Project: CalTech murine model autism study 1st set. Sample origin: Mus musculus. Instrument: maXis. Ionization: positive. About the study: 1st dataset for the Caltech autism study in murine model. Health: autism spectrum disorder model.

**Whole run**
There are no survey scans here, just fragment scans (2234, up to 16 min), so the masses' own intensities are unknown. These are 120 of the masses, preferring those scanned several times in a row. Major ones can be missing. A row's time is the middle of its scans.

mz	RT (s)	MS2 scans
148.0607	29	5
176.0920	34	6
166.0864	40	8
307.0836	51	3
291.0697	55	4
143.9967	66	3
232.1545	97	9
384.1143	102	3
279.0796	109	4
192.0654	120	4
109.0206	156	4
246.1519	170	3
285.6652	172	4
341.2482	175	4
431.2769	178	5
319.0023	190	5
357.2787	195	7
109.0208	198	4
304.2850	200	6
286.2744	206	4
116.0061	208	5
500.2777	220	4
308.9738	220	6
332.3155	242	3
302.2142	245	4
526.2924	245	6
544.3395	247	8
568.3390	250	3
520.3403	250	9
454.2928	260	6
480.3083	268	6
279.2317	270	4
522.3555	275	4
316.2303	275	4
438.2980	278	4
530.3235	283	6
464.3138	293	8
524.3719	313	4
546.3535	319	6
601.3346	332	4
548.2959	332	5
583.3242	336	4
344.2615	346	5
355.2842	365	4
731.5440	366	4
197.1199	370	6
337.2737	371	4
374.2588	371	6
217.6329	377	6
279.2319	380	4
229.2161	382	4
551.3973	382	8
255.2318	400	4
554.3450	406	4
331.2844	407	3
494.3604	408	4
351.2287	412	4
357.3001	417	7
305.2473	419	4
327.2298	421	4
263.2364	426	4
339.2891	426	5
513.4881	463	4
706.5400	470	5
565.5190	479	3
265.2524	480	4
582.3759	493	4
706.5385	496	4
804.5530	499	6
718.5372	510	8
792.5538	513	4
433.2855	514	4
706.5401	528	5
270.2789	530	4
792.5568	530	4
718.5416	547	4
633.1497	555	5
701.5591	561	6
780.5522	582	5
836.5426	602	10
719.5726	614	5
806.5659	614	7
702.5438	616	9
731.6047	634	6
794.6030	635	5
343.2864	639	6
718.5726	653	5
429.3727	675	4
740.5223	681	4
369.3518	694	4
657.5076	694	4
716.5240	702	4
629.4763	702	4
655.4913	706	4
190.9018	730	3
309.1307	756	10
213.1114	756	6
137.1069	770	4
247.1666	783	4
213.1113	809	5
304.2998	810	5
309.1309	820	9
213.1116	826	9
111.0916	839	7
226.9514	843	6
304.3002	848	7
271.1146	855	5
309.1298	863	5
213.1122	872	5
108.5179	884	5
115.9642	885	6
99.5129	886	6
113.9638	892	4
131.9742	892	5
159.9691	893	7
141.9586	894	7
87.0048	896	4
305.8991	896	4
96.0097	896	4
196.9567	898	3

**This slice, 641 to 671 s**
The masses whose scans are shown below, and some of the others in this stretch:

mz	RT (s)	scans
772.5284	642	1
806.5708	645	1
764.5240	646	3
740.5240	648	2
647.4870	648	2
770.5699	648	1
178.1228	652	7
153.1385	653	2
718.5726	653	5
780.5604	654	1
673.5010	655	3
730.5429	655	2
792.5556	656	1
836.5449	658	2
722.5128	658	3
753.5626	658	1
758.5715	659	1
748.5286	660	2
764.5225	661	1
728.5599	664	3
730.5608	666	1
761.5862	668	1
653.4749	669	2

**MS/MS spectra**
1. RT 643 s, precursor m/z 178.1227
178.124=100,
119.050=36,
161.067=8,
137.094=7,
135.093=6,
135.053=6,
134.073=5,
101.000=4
The ion is C11H16NO+. This scan alone may not settle the call.

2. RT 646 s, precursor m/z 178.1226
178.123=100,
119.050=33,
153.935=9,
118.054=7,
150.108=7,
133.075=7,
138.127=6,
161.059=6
Tentative composition C11H16NO+.

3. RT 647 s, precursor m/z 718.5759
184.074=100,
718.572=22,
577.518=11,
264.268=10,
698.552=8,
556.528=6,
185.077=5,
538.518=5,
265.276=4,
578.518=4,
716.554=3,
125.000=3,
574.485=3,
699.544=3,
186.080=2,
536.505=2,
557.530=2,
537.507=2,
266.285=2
Level 3: PC O-32:1 | C40H80NO7P | [M+H]+. Only the total of carbons and double bonds is known.
Fragment ions:
718.572 precursor
577.518 C37H69O4+
556.528 C34H70NO4+
538.518 C34H68NO3+
264.268 C18H34N+
184.074 C5H15NO4P+

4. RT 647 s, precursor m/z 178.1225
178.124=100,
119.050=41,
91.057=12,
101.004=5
The ion is C11H16NO+. Estimated probability 0.98.
Fragment ions:
178.124 precursor
119.050 C8H7O+ (loss of C3H9N)

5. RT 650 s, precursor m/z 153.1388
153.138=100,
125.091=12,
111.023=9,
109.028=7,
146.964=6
Tentative composition C9H17N2+. This scan alone may not settle the call.

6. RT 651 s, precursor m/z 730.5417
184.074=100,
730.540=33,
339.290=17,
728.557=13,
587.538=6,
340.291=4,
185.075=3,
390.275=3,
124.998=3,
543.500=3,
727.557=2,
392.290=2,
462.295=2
[M+H]+ of PC 32:2, C40H76NO8P (rule-based lipid annotation).
Fragment ions:
730.540 precursor
587.538 C39H71O3+
339.290 C21H39O3+
184.074 C5H15NO4P+

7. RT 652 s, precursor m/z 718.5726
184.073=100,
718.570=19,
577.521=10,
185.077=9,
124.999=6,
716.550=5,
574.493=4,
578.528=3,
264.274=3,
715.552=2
[M+H]+ of PC O-32:1, C40H80NO7P (rule-based lipid annotation).
Fragment ions:
718.570 precursor
577.521 C37H69O4+
184.073 C5H15NO4P+
124.999 C2H6O4P+

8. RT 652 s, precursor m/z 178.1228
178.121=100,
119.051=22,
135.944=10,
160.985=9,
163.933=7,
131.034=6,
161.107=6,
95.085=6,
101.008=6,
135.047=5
Low-mass fragments fit 95.085 C7H11+.

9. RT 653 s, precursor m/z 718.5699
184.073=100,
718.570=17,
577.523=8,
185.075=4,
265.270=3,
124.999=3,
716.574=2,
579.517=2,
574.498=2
Level 3: PC O-32:1 | C40H80NO7P | [M+H]+. Only the total of carbons and double bonds is known.
Fragment ions:
718.570 precursor
577.523 C37H69O4+
184.073 C5H15NO4P+

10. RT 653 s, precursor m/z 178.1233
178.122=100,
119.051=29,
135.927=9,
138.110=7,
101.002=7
The ion is C11H16NO+. This scan alone may not settle the call.

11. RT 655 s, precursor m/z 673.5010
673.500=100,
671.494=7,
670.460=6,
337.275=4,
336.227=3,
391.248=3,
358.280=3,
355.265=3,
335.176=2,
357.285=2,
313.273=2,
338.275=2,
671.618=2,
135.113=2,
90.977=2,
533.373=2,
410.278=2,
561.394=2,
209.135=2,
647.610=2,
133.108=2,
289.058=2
Low-mass fragments fit 135.113 C5H15N2O2+.

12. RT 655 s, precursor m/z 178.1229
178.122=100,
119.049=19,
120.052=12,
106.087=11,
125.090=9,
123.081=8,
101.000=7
The ion is C11H16NO+. This scan alone may not settle the call.

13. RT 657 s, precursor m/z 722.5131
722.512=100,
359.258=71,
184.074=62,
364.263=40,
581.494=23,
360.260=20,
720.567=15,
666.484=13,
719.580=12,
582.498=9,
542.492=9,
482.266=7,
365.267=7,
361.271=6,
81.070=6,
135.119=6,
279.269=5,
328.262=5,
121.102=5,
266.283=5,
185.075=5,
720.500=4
The ion is C41H73NO7P+. Estimated probability 1.00. Likely class: Glycerophospholipids.
Fragment ions:
722.512 precursor
666.484 C38H69NO6P+ (loss of C3H4O)
581.494 C39H65O3+
542.492 C36H64NO2+
482.266 C25H41NO6P+
359.258 C23H35O3+
328.262 C22H34NO+
279.269 C19H35O+
266.283 C18H36N+
184.074 C5H15NO4P+
121.102 C9H13+
81.070 C6H9+

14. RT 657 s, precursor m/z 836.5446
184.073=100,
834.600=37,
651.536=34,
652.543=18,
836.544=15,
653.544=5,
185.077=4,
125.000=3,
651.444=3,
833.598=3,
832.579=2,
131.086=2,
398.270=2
phosphatidylserine; PS 40:6; C46H78NO10P; [M+H]+. Only the total of carbons and double bonds is known.
Fragment ions:
836.544 precursor
652.543 C39H75NO4P+

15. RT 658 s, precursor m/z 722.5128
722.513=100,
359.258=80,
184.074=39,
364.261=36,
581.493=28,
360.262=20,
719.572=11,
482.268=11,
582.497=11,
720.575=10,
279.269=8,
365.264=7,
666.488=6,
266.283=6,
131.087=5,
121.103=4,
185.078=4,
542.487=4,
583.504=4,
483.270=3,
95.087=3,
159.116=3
The ion is C41H73NO7P+. Estimated probability 1.00. Likely class: Glycerophospholipids.
Fragment ions:
722.513 precursor
666.488 C38H69NO6P+ (loss of C3H4O)
581.493 C39H65O3+
482.268 C25H41NO6P+
364.261 C18H39NO4P+
359.258 C23H35O3+
279.269 C19H35O+
266.283 C18H36N+
184.074 C5H15NO4P+
131.087 C10H11+

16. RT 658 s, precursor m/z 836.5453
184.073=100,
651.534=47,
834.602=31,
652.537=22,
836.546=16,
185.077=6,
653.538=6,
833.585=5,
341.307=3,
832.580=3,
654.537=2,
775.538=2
Level 3: PS 40:6 | C46H78NO10P | [M+H]+.

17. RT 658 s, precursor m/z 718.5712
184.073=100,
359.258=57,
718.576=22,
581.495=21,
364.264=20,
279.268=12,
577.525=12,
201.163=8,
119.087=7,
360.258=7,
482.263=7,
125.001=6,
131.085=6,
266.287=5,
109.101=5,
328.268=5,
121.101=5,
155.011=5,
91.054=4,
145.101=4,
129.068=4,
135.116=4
Lipid: PC O-32:1 (C40H80NO7P, [M+H]+). Sum composition; the individual chains are not resolved.
Fragment ions:
718.576 precursor
359.258 C23H35O3+
279.268 C19H35O+
184.073 C5H15NO4P+
155.011 C3H8O5P+
145.101 C11H13+
131.085 C10H11+
125.001 C2H6O4P+
121.101 C9H13+
109.101 C8H13+
91.054 C7H7+

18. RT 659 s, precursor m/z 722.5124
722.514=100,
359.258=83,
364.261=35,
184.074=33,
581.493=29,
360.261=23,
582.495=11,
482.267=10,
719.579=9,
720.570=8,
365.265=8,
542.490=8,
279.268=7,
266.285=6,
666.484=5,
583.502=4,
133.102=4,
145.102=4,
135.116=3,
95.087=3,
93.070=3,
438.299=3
The ion is C41H73NO7P+. Estimated probability 1.00. Likely class: Glycerophospholipids.
Fragment ions:
722.514 precursor
666.484 C38H69NO6P+ (loss of C3H4O)
581.493 C39H65O3+
482.267 C25H41NO6P+
364.261 C18H39NO4P+
359.258 C23H35O3+
279.268 C19H35O+
266.285 C18H36N+
184.074 C5H15NO4P+
145.102 C11H13+
135.116 C10H15+
133.102 C10H13+

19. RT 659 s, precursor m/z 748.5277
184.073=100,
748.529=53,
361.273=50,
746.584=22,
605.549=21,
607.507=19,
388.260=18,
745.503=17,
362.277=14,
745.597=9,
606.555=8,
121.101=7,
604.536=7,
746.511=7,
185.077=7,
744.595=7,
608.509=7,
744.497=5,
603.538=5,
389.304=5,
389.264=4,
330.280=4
The ion is C43H75NO7P+. Estimated probability 1.00. Likely class: Glycerophospholipids.
Fragment ions:
748.529 precursor
605.549 C39H73O4+
389.304 C25H41O3+
388.260 C20H39NO4P+
361.273 C23H37O3+
184.073 C5H15NO4P+
121.101 C9H13+

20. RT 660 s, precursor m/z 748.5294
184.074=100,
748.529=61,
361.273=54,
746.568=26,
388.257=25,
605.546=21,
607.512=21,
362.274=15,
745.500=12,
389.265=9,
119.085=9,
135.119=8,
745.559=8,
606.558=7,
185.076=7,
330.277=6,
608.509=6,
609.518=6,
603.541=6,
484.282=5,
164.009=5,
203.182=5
Tentative composition C43H75NO7P+. Estimated probability 0.86. Likely class: Glycerophospholipids.
Fragment ions:
748.529 precursor
607.512 C41H67O3+
484.282 C25H43NO6P+
361.273 C23H37O3+
184.074 C5H15NO4P+
119.085 C9H11+

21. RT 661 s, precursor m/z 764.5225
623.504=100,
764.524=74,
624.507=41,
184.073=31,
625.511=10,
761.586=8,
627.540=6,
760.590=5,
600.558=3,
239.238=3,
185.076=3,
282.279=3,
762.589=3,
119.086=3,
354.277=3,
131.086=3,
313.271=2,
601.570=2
The ion is C43H75NO8P+. Estimated probability 0.99. Likely class: Glycerophospholipids.
Fragment ions:
764.524 precursor
623.504 C41H67O4+
184.073 C5H15NO4P+

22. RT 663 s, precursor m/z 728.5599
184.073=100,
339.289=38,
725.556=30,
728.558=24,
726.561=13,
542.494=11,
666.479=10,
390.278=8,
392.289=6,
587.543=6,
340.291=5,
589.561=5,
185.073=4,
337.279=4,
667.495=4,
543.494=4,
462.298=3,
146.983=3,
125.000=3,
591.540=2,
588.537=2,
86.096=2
The ion is C41H79NO7P+. Estimated probability 0.95. Likely class: Glycerophospholipids.
Fragment ions:
728.558 precursor
587.543 C39H71O3+
542.494 C36H64NO2+
339.289 C21H39O3+
184.073 C5H15NO4P+

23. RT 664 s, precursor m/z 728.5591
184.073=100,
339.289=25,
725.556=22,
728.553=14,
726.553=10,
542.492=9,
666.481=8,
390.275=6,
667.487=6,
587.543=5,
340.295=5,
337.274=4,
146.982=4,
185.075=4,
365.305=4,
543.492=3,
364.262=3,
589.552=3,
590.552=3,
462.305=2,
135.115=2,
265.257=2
Likely formula C41H78NO7P ([M+H]+, ion C41H79NO7P+). Estimated probability 0.79. Likely class: Glycerophospholipids.
Fragment ions:
728.553 precursor
587.543 C39H71O3+
542.492 C36H64NO2+
339.289 C21H39O3+
337.274 C21H37O3+
184.073 C5H15NO4P+

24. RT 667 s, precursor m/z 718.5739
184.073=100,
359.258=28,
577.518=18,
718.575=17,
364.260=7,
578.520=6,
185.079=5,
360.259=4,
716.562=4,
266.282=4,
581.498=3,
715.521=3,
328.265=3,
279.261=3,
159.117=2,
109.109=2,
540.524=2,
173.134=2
Lipid: PC O-32:1 (C40H80NO7P, [M+H]+). Only the total of carbons and double bonds is known.
Fragment ions:
718.575 precursor
577.518 C37H69O4+
364.260 C18H39NO4P+
359.258 C23H35O3+
184.073 C5H15NO4P+

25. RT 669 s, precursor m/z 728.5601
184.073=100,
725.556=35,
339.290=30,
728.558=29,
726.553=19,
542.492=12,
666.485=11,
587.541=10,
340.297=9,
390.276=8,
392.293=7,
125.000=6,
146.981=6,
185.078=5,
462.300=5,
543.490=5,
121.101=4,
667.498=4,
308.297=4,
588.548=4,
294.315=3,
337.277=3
The ion is C41H79NO7P+. Estimated probability 0.95. Likely class: Glycerophospholipids.
Fragment ions:
666.485 C38H69NO6P+
587.541 C39H71O3+
542.492 C36H64NO2+
462.300 C23H45NO6P+
390.276 C20H41NO4P+
339.290 C21H39O3+
184.073 C5H15NO4P+
125.000 C2H6O4P+
121.101 C9H13+

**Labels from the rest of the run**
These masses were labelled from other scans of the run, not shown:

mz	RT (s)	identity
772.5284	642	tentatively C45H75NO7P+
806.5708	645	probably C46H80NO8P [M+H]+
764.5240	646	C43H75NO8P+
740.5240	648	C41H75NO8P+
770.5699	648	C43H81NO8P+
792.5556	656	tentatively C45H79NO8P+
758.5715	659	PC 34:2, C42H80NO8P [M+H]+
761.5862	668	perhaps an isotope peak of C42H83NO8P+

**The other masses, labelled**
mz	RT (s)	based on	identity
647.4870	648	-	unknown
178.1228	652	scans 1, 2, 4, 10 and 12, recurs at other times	probably C11H16NO+ (perhaps background, or a peak's tail)
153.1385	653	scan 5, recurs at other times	tentatively C9H17N2+ (perhaps background, or a peak's tail)
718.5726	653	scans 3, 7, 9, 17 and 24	PC O-32:1, C40H80NO7P [M+H]+
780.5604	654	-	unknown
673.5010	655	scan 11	unknown
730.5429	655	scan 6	PC 32:2, C40H76NO8P [M+H]+
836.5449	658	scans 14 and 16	PS 40:6, C46H78NO10P [M+H]+
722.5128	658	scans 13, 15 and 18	C41H73NO7P+
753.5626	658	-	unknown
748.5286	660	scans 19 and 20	C43H75NO7P+
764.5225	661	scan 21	C43H75NO8P+
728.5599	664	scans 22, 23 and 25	probably C41H78NO7P [M+H]+
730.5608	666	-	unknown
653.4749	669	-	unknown